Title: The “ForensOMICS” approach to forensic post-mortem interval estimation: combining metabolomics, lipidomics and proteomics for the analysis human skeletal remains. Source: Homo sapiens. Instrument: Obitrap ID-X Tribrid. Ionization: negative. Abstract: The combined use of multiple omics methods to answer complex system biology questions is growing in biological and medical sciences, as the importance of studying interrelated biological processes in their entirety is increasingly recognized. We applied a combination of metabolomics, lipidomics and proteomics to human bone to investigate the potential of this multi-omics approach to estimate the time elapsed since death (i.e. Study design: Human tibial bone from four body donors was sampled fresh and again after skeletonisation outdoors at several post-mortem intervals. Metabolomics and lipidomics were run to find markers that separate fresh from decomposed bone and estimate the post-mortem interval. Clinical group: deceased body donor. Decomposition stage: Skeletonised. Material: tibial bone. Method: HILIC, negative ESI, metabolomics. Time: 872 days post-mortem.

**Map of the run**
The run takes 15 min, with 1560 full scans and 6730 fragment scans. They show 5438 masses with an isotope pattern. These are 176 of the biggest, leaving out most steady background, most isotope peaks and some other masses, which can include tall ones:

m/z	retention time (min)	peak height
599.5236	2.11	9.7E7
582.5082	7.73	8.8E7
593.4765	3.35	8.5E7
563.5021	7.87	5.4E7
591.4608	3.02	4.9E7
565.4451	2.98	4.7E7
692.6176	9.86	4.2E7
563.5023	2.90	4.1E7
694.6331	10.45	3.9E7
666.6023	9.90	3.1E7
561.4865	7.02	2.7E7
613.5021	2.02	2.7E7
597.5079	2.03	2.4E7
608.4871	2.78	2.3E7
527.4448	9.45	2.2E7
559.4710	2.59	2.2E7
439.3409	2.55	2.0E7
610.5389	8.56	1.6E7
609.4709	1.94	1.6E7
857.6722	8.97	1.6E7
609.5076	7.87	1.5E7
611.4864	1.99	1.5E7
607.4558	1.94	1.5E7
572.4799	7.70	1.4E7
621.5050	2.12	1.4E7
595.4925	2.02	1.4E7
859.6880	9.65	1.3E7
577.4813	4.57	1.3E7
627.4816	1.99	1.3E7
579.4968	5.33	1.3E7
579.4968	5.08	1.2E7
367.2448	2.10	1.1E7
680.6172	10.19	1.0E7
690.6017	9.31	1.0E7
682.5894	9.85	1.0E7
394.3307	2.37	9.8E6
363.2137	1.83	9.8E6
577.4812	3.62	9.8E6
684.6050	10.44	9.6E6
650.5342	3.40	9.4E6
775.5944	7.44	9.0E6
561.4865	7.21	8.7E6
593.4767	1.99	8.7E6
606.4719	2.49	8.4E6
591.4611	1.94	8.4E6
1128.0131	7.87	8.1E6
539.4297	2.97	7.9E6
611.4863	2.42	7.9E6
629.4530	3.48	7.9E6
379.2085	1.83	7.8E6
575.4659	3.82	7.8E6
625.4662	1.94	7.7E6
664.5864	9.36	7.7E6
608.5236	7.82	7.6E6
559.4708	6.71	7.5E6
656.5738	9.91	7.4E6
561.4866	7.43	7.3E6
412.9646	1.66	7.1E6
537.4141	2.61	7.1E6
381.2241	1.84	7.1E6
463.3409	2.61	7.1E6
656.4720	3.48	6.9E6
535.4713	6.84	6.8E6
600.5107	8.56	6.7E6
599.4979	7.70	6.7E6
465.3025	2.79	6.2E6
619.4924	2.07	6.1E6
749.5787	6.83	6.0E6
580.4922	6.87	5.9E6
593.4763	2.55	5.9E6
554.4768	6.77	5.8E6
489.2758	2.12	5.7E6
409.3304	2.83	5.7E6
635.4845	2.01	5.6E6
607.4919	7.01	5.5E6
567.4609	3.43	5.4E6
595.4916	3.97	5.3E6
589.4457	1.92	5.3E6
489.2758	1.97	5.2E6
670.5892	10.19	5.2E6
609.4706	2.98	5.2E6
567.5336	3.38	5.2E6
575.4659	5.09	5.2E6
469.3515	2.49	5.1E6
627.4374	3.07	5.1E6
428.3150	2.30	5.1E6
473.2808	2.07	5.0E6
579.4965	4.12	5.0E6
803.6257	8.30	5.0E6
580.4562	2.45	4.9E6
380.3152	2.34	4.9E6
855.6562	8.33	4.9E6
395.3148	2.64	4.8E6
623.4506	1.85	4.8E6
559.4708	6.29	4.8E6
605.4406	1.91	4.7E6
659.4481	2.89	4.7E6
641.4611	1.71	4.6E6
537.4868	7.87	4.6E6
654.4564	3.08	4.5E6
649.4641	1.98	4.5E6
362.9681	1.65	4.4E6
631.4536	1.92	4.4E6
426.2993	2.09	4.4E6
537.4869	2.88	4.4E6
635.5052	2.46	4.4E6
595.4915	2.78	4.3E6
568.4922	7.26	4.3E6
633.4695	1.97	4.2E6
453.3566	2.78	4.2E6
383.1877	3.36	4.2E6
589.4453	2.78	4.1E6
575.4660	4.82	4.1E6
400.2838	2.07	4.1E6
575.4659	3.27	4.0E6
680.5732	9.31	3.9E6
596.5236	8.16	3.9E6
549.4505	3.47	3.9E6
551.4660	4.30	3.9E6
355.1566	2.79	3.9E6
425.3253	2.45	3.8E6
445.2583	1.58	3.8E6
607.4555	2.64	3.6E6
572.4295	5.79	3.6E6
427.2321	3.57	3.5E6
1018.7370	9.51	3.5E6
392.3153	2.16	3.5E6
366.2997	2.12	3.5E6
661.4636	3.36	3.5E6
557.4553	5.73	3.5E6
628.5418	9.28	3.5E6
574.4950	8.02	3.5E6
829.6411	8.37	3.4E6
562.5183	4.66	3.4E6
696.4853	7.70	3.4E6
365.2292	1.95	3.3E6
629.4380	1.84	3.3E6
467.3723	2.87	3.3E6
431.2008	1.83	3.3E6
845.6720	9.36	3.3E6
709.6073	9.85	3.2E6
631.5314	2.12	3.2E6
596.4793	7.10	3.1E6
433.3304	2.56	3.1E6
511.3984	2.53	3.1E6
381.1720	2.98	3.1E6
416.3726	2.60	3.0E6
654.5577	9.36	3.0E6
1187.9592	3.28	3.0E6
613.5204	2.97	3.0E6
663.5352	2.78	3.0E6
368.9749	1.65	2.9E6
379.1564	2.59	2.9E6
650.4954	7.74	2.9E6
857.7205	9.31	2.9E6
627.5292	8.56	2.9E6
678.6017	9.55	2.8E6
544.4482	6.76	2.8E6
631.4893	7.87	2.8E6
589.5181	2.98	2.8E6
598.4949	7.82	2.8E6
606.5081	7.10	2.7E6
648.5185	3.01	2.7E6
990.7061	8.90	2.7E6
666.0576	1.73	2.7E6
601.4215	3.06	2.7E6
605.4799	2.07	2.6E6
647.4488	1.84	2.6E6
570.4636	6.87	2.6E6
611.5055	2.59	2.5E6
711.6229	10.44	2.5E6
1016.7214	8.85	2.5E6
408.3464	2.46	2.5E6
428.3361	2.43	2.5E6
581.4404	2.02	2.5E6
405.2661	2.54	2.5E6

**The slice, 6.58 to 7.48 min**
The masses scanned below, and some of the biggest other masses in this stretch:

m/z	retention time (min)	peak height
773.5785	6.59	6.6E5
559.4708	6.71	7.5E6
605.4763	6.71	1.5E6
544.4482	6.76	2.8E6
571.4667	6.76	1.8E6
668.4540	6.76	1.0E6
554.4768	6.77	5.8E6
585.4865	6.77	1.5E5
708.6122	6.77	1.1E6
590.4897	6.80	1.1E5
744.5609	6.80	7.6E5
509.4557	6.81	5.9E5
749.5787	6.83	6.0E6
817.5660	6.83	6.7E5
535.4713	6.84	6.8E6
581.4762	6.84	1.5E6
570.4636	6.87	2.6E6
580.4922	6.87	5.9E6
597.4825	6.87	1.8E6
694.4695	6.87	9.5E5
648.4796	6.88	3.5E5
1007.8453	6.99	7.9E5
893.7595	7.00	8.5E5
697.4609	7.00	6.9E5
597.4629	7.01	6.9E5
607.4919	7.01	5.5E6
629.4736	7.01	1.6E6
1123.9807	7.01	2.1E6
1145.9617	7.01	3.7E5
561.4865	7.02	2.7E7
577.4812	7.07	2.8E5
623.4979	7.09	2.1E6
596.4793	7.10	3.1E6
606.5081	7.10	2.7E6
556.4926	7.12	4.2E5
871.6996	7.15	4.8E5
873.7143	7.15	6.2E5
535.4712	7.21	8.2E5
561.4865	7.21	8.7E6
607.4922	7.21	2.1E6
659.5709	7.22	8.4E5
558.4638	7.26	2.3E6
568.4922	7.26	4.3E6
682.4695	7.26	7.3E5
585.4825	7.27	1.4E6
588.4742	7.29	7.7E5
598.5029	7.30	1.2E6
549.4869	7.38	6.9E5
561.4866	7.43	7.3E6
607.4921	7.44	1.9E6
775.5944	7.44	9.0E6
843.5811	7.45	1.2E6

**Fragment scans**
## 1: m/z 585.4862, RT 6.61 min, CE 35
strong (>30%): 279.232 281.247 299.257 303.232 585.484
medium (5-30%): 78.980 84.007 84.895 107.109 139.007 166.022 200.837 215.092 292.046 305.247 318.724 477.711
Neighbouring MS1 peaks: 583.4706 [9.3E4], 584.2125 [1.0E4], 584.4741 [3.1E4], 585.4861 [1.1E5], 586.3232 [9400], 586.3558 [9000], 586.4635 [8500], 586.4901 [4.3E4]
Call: Ion C38H65O4-, likely [M-H]- of C38H66O4; structure open.
Ranked candidates for C38H66O4 [M-H]-:
17% 12-hydroxy stearic acid-C20:4, CCCCCC=CCC=CCC=CCC=CCCCC(=O)OC(CCCCCC)CCCCCCCCCCC(=O)O
15% CCCCCC=CCC=CCC=CCC=CCCCC(=O)OC(CCCCCCCCCCC)CCCCCC(=O)O
11% CCCCCC=CCC=CCC=CCC=CCCCC(=O)OC(CCCC)CCCCCCCCCCCCC(=O)O
9% 10-[(Z)-octadec-9-enoyl]oxyicosa-11,14,17-trienoic acid, CCC=CCC=CCC=CC(CCCCCCCCC(=O)O)OC(=O)CCCCCCCC=CCCCCCCCC
8% CCCCCC=CCC=CCC=CCC=CCCCC(=O)OC(CCCCC)CCCCCCCCCCCC(=O)O
40% other
Assigned peaks:
279.232 = C18H31O2-
281.247 = C18H33O2-
299.257 = C18H35O3-
303.232 = C20H31O2-
305.247 = C20H33O2-
585.484 = precursor

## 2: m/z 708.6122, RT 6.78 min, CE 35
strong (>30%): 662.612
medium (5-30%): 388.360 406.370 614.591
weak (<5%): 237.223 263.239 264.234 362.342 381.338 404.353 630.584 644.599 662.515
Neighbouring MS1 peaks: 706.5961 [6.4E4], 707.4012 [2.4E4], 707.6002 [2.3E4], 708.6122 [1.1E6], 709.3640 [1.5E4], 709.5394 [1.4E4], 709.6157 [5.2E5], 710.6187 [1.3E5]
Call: Ion formula C43H82NO6-; adduct and structure open. Class: Sphingolipids.
Assigned peaks:
237.223 = C16H29O-
263.239 = C18H31O-
388.360 = C26H46NO-
406.370 = C26H48NO2-
614.591 = C41H76NO2-
662.612 = C42H80NO4-

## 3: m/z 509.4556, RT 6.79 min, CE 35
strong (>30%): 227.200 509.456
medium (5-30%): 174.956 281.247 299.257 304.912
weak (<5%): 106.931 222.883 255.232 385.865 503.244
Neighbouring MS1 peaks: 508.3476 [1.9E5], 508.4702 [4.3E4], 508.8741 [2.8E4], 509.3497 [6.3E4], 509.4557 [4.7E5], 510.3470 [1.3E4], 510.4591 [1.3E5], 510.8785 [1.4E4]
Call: Ion formula C32H61O4-; adduct and structure open. Class: Fatty Acyls.
Assigned peaks:
227.200 = C14H27O2-
255.232 = C16H31O2-
281.247 = C18H33O2-
299.257 = C18H35O3-
509.456 = precursor

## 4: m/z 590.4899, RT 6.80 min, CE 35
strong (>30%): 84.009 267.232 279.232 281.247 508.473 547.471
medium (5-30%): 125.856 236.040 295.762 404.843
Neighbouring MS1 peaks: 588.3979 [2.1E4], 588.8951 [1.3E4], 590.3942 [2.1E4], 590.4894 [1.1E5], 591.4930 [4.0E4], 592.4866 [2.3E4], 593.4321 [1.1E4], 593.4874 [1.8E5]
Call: Candidate ion formulas, none certain: C35H64N3O4-, score 0.26.

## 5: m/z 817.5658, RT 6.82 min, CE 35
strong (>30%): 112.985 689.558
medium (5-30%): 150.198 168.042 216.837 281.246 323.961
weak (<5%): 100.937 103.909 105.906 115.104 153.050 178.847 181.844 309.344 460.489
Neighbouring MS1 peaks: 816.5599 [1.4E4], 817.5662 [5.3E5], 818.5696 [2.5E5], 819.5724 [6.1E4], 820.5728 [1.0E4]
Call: Ion formula C41H83N2NaO10P-; adduct and structure open. This ion alone may not settle the call.
Assigned peaks:
112.985 = C2H2NaO4-
153.050 = C3H9N2O5-

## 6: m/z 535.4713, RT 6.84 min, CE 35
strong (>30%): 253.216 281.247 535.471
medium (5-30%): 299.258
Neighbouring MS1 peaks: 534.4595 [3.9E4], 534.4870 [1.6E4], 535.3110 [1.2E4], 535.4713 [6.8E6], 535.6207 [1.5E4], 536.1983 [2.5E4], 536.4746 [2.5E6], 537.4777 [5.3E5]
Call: Ion formula C34H63O4-; adduct and structure open. Class: Fatty Acyls.
Assigned peaks:
253.216 = C16H29O2-
281.247 = C18H33O2-
299.258 = C18H35O3-
535.471 = precursor

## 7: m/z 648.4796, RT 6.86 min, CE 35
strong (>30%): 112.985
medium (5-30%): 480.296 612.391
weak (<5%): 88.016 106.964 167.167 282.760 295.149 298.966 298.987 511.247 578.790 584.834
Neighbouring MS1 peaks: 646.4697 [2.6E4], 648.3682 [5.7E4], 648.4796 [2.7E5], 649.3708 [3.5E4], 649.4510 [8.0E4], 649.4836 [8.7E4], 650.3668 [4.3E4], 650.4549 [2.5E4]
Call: Ion formula C36H67NNaO7-; adduct and structure open. This ion alone may not settle the call.
Assigned peaks:
112.985 = C2H2NaO4-
480.296 = C24H43NNaO7-

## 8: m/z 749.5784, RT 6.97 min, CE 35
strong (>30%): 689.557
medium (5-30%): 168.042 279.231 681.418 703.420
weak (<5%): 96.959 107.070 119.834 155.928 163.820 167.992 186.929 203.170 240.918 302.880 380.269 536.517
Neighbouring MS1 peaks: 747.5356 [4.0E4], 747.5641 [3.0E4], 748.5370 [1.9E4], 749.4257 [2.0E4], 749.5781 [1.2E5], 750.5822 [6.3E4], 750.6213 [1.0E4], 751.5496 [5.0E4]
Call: sphingomyelin; SM 34:0;O2; C39H81N2O6P; [M+HCOO]-.
Assigned peaks:
168.042 = C4H11NO4P-
279.231 = C18H31O2-
689.557 = C38H78N2O6P-

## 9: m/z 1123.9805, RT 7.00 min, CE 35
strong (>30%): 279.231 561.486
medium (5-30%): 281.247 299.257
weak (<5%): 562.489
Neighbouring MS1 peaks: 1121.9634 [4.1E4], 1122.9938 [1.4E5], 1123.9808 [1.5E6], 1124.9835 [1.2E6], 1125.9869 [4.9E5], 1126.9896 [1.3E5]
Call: Ion formula C72H131O8-; adduct and structure open. Class: Fatty Acyls.
Assigned peaks:
279.231 = C18H31O2-
281.247 = C18H33O2-
299.257 = C18H35O3-

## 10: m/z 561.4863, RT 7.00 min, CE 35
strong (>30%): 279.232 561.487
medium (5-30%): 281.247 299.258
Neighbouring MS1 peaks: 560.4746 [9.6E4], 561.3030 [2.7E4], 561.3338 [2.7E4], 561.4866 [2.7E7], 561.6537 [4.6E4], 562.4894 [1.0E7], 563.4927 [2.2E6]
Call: Ion formula C36H65O4-; adduct and structure open. Class: Fatty Acyls.
Assigned peaks:
279.232 = C18H31O2-
281.247 = C18H33O2-
299.258 = C18H35O3-
561.487 = precursor

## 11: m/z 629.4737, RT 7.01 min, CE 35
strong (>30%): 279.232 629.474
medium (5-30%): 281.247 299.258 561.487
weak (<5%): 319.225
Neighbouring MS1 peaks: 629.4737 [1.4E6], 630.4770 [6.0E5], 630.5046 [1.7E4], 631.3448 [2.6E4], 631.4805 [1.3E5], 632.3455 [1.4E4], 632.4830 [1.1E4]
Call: Comes out with scan 10, and the two masses fit one molecule, C36H66O4, as [M-H]- there and [M-H+HCOONa]- here. That would make the ion C37H66NaO6-.
Assigned peaks:
299.258 = C18H35O3-
629.474 = precursor

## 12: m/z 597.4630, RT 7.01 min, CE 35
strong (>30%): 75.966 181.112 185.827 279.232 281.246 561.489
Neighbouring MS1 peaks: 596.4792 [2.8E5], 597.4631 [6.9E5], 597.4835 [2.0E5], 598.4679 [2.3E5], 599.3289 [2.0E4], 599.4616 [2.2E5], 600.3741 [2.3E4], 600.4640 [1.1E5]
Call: Comes out with scan 10, and together they fit one molecule, C36H66O4, as [M-H]- there and [M+Cl]- here. [M+Cl]- of C36H66O4; a weak lead is 6-[(9Z,12Z)-octadeca-9,12-dienoyl]oxyoctadecanoic acid, CCCCCC=CCC=CCCCCCCCC(=O)OC(CCCCCCCCCCCC)CCCCC(=O)O or something close to it. This ion alone may not settle the call.
Assigned peaks:
279.232 = C18H31O2-
281.246 = C18H33O2-
561.489 = C36H65O4-

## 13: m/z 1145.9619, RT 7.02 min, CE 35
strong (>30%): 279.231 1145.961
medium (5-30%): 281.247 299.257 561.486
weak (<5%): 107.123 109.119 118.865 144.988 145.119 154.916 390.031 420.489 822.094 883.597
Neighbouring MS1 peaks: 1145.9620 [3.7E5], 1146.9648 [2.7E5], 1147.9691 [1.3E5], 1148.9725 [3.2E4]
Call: Elutes with scan 12, and the two masses fit one molecule, C36H66O4, as [M+Cl]- there and [2M+Na-2H]- here. The ion is then C72H130NaO8-.
Assigned peaks:
299.257 = C18H35O3-
1145.961 = precursor

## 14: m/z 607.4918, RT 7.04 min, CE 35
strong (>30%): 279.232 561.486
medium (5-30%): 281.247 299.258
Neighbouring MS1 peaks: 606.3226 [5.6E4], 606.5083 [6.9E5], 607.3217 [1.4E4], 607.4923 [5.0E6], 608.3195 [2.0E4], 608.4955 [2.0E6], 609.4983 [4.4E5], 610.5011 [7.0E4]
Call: Elutes with scan 12, and together they fit one molecule, C36H66O4, as [M+Cl]- there and [M+HCOO]- here. So this ion is probably C37H67O6-.
Assigned peaks:
279.232 = C18H31O2-
281.247 = C18H33O2-
299.258 = C18H35O3-
561.486 = C36H65O4-

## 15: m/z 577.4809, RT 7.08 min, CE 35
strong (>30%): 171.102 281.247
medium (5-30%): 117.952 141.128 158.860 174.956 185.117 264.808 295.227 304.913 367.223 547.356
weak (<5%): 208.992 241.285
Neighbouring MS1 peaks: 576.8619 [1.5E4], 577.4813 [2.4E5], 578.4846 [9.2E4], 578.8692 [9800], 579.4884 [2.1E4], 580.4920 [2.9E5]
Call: Candidate ion formulas, none certain: C36H65O5-, score 0.66. The first would be C36H66O5 as [M-H]-. If C36H65O5-: fragment formulas: 295.227 C18H31O3-, 281.247 C18H33O2-, 185.117 C10H17O3-, 171.102 C9H15O3-, 141.128 C9H17O-.

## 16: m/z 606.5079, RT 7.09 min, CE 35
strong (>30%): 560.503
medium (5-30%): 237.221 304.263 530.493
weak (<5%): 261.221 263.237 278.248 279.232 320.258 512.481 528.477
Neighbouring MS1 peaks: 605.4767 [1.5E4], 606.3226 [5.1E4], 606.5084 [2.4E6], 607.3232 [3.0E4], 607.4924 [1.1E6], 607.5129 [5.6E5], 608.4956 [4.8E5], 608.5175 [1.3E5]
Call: Ion formula C37H68NO5-; adduct and structure open. Class: Sphingolipids.
Assigned peaks:
237.221 = C16H29O-
263.237 = C18H31O-
304.263 = C20H34NO-
530.493 = C35H64NO2-
560.503 = C36H66NO3-

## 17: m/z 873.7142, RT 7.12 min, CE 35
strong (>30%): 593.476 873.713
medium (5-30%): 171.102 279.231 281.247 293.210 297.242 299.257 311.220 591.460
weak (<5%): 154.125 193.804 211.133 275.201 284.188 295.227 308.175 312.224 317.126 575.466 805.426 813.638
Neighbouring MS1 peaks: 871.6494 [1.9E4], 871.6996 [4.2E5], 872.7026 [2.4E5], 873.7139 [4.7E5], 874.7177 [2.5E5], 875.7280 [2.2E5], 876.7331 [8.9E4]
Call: Ion formula probably C54H97O8-.
Assigned peaks:
171.102 = C9H15O3-
211.133 = C12H19O3-
275.201 = C18H27O2-
279.231 = C18H31O2-
281.247 = C18H33O2-
293.210 = C18H29O3-
295.227 = C18H31O3-
297.242 = C18H33O3-
299.257 = C18H35O3-
311.220 = C18H31O4-
317.126 = C14H21O8-
575.466 = C36H63O5-
591.460 = C36H63O6-
593.476 = C36H65O6-
873.713 = precursor

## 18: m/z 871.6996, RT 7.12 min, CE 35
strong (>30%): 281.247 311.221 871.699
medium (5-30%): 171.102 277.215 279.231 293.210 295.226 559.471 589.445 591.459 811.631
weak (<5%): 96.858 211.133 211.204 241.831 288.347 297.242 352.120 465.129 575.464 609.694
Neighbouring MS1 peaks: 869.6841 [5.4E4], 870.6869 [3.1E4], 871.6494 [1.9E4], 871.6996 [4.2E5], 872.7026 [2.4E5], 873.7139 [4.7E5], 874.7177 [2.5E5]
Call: Ion formula probably C54H95O8-.
Assigned peaks:
171.102 = C9H15O3-
211.133 = C12H19O3-
277.215 = C18H29O2-
279.231 = C18H31O2-
281.247 = C18H33O2-
293.210 = C18H29O3-
295.226 = C18H31O3-
297.242 = C18H33O3-
311.221 = C18H31O4-
559.471 = C36H63O4-
575.464 = C36H63O5-
589.445 = C36H61O6-
591.459 = C36H63O6-
871.699 = precursor

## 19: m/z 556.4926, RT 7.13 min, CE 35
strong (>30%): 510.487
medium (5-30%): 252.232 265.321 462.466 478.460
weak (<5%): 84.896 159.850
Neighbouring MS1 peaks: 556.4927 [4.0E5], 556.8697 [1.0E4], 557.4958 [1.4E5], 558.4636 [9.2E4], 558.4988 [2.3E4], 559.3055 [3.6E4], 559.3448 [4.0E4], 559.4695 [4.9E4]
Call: Ion formula C33H66NO5-; adduct and structure open.
Assigned peaks:
252.232 = C16H30NO-
462.466 = C31H60NO-
478.460 = C31H60NO2-
510.487 = C32H64NO3-

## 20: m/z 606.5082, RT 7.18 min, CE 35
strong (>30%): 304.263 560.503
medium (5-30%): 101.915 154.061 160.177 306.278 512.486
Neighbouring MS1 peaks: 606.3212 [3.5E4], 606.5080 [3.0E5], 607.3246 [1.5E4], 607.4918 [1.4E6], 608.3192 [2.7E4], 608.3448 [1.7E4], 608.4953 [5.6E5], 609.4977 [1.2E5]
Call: Ion formula C37H68NO5-; adduct and structure open.
Assigned peaks:
304.263 = C20H34NO-
306.278 = C20H36NO-
512.486 = C35H62NO-
560.503 = C36H66NO3-

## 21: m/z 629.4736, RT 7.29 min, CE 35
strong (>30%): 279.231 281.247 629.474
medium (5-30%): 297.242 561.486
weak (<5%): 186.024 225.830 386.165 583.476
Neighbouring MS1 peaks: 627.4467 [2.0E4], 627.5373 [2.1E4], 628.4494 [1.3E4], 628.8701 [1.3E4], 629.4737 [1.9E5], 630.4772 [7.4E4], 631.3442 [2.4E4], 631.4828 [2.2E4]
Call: This mass peaks at the same time as that of scan 12, and the two masses fit one molecule, C36H66O4, as [M+Cl]- there and [M-H+HCOONa]- here. The ion is then C37H66NaO6-.

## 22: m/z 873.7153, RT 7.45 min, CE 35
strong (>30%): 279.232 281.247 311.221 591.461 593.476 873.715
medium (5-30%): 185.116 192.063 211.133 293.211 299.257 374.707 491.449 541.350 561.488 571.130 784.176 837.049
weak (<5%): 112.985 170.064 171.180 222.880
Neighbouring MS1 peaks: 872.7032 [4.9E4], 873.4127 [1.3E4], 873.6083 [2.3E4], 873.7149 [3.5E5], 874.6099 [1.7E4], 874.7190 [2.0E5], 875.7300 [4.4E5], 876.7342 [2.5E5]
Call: Ion formula probably C54H97O8-.
Assigned peaks:
185.116 = C10H17O3-
211.133 = C12H19O3-
279.232 = C18H31O2-
281.247 = C18H33O2-
293.211 = C18H29O3-
299.257 = C18H35O3-
311.221 = C18H31O4-
491.449 = C32H59O3-
561.488 = C36H65O4-
591.461 = C36H63O6-
593.476 = C36H65O6-
873.715 = precursor

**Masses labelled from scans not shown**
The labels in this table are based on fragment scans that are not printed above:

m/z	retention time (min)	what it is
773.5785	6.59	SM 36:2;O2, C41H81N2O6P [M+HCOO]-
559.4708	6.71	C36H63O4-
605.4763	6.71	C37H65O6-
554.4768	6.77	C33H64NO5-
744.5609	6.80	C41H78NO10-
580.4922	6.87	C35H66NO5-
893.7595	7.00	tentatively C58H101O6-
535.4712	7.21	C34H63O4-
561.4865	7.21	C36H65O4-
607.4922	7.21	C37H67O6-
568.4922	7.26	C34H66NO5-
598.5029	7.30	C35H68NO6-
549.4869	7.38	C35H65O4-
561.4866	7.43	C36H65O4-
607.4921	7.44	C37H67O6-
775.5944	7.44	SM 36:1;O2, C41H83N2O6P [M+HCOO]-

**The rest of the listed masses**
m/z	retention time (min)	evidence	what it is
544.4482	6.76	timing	probably [M+Cl]- of the molecule that gives 554.4768 (C32H63NO3)
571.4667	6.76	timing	probably [M+NO3]- of the molecule that gives 554.4768 (C32H63NO3)
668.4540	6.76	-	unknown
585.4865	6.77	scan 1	probably C38H66O4 [M-H]-
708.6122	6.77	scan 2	C43H82NO6-
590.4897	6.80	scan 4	unknown
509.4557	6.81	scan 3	C32H61O4-
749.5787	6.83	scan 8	SM 34:0;O2, C39H81N2O6P [M+HCOO]-
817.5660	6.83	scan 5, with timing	probably [M+HCOO+HCOONa]- of the molecule that gives 749.5787 (SM 34:0;O2)
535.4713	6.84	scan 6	C34H63O4-
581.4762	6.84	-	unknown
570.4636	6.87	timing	probably [M+Cl]- of the molecule that gives 580.4922 (C34H65NO3)
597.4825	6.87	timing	probably [M+NO3]- of the molecule that gives 580.4922 (C34H65NO3)
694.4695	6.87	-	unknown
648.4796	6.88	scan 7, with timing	probably [M+HCOO+HCOONa]- of the molecule that gives 580.4922 (C34H65NO3)
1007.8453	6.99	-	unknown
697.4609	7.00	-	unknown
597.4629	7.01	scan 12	tentatively 6-[(9Z,12Z)-octadeca-9,12-dienoyl]oxyoctadecanoic acid or an isomer, C36H66O4 [M+Cl]-
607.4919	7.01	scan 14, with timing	probably [M+HCOO]- of the molecule that gives 597.4629 (C36H66O4)
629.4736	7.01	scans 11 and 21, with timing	probably [M-H+HCOONa]- of the molecule that gives 597.4629 (C36H66O4)
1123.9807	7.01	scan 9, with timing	probably [2M-H]- of the molecule that gives 597.4629 (C36H66O4)
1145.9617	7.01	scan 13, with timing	probably [2M+Na-2H]- of the molecule that gives 597.4629 (C36H66O4)
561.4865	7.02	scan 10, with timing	probably [M-H]- of the molecule that gives 597.4629 (C36H66O4)
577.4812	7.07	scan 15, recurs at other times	unknown (perhaps background, or a peak's tail)
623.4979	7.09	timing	probably [M+NO3]- of the molecule that gives 606.5081 (C36H67NO3)
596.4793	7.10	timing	probably [M+Cl]- of the molecule that gives 606.5081 (C36H67NO3)
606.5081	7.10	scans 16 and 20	C37H68NO5-, which with 596.4793 and 623.4979 fits [M+HCOO]- of C36H67NO3
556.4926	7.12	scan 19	C33H66NO5-
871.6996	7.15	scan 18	tentatively C54H95O8-
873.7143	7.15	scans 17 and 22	tentatively C54H97O8-
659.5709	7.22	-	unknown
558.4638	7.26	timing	probably [M+Cl]- of the molecule that gives 568.4922 (C33H65NO3)
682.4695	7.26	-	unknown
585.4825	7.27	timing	probably [M+NO3]- of the molecule that gives 568.4922 (C33H65NO3)
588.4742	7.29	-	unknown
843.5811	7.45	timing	probably [M+HCOO+HCOONa]- of the molecule that gives 775.5944 (SM 36:1;O2)

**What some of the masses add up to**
- At 6.77 min, 3 masses probably come from one molecule, C32H63NO3: 554.4768 [M+HCOO]-, 544.4482 [M+Cl]- and 571.4667 [M+NO3]-.
- At 6.83 min, 2 masses probably come from one molecule, SM 34:0;O2 (C39H81N2O6P): 749.5787 [M+HCOO]- and 817.5660 [M+HCOO+HCOONa]-.
- At 6.87 min, 4 masses probably come from one molecule, C34H65NO3: 580.4922 [M+HCOO]-, 570.4636 [M+Cl]-, 597.4825 [M+NO3]- and 648.4796 [M+HCOO+HCOONa]-.
- At 7.01 min, 6 masses probably come from one molecule, tentatively 6-[(9Z,12Z)-octadeca-9,12-dienoyl]oxyoctadecanoic acid or an isomer (C36H66O4): 597.4629 [M+Cl]-, 561.4865 [M-H]-, 607.4919 [M+HCOO]-, 629.4736 [M-H+HCOONa]-, 1123.9807 [2M-H]- and 1145.9617 [2M+Na-2H]-.
- At 7.10 min, 3 masses probably come from one molecule, C36H67NO3: 606.5081 [M+HCOO]-, 596.4793 [M+Cl]- and 623.4979 [M+NO3]-.
- At 7.26 min, 3 masses probably come from one molecule, C33H65NO3: 568.4922 [M+HCOO]-, 558.4638 [M+Cl]- and 585.4825 [M+NO3]-.
- At 7.44 min, 2 masses probably come from one molecule, SM 36:1;O2 (C41H83N2O6P): 775.5944 [M+HCOO]- and 843.5811 [M+HCOO+HCOONa]-.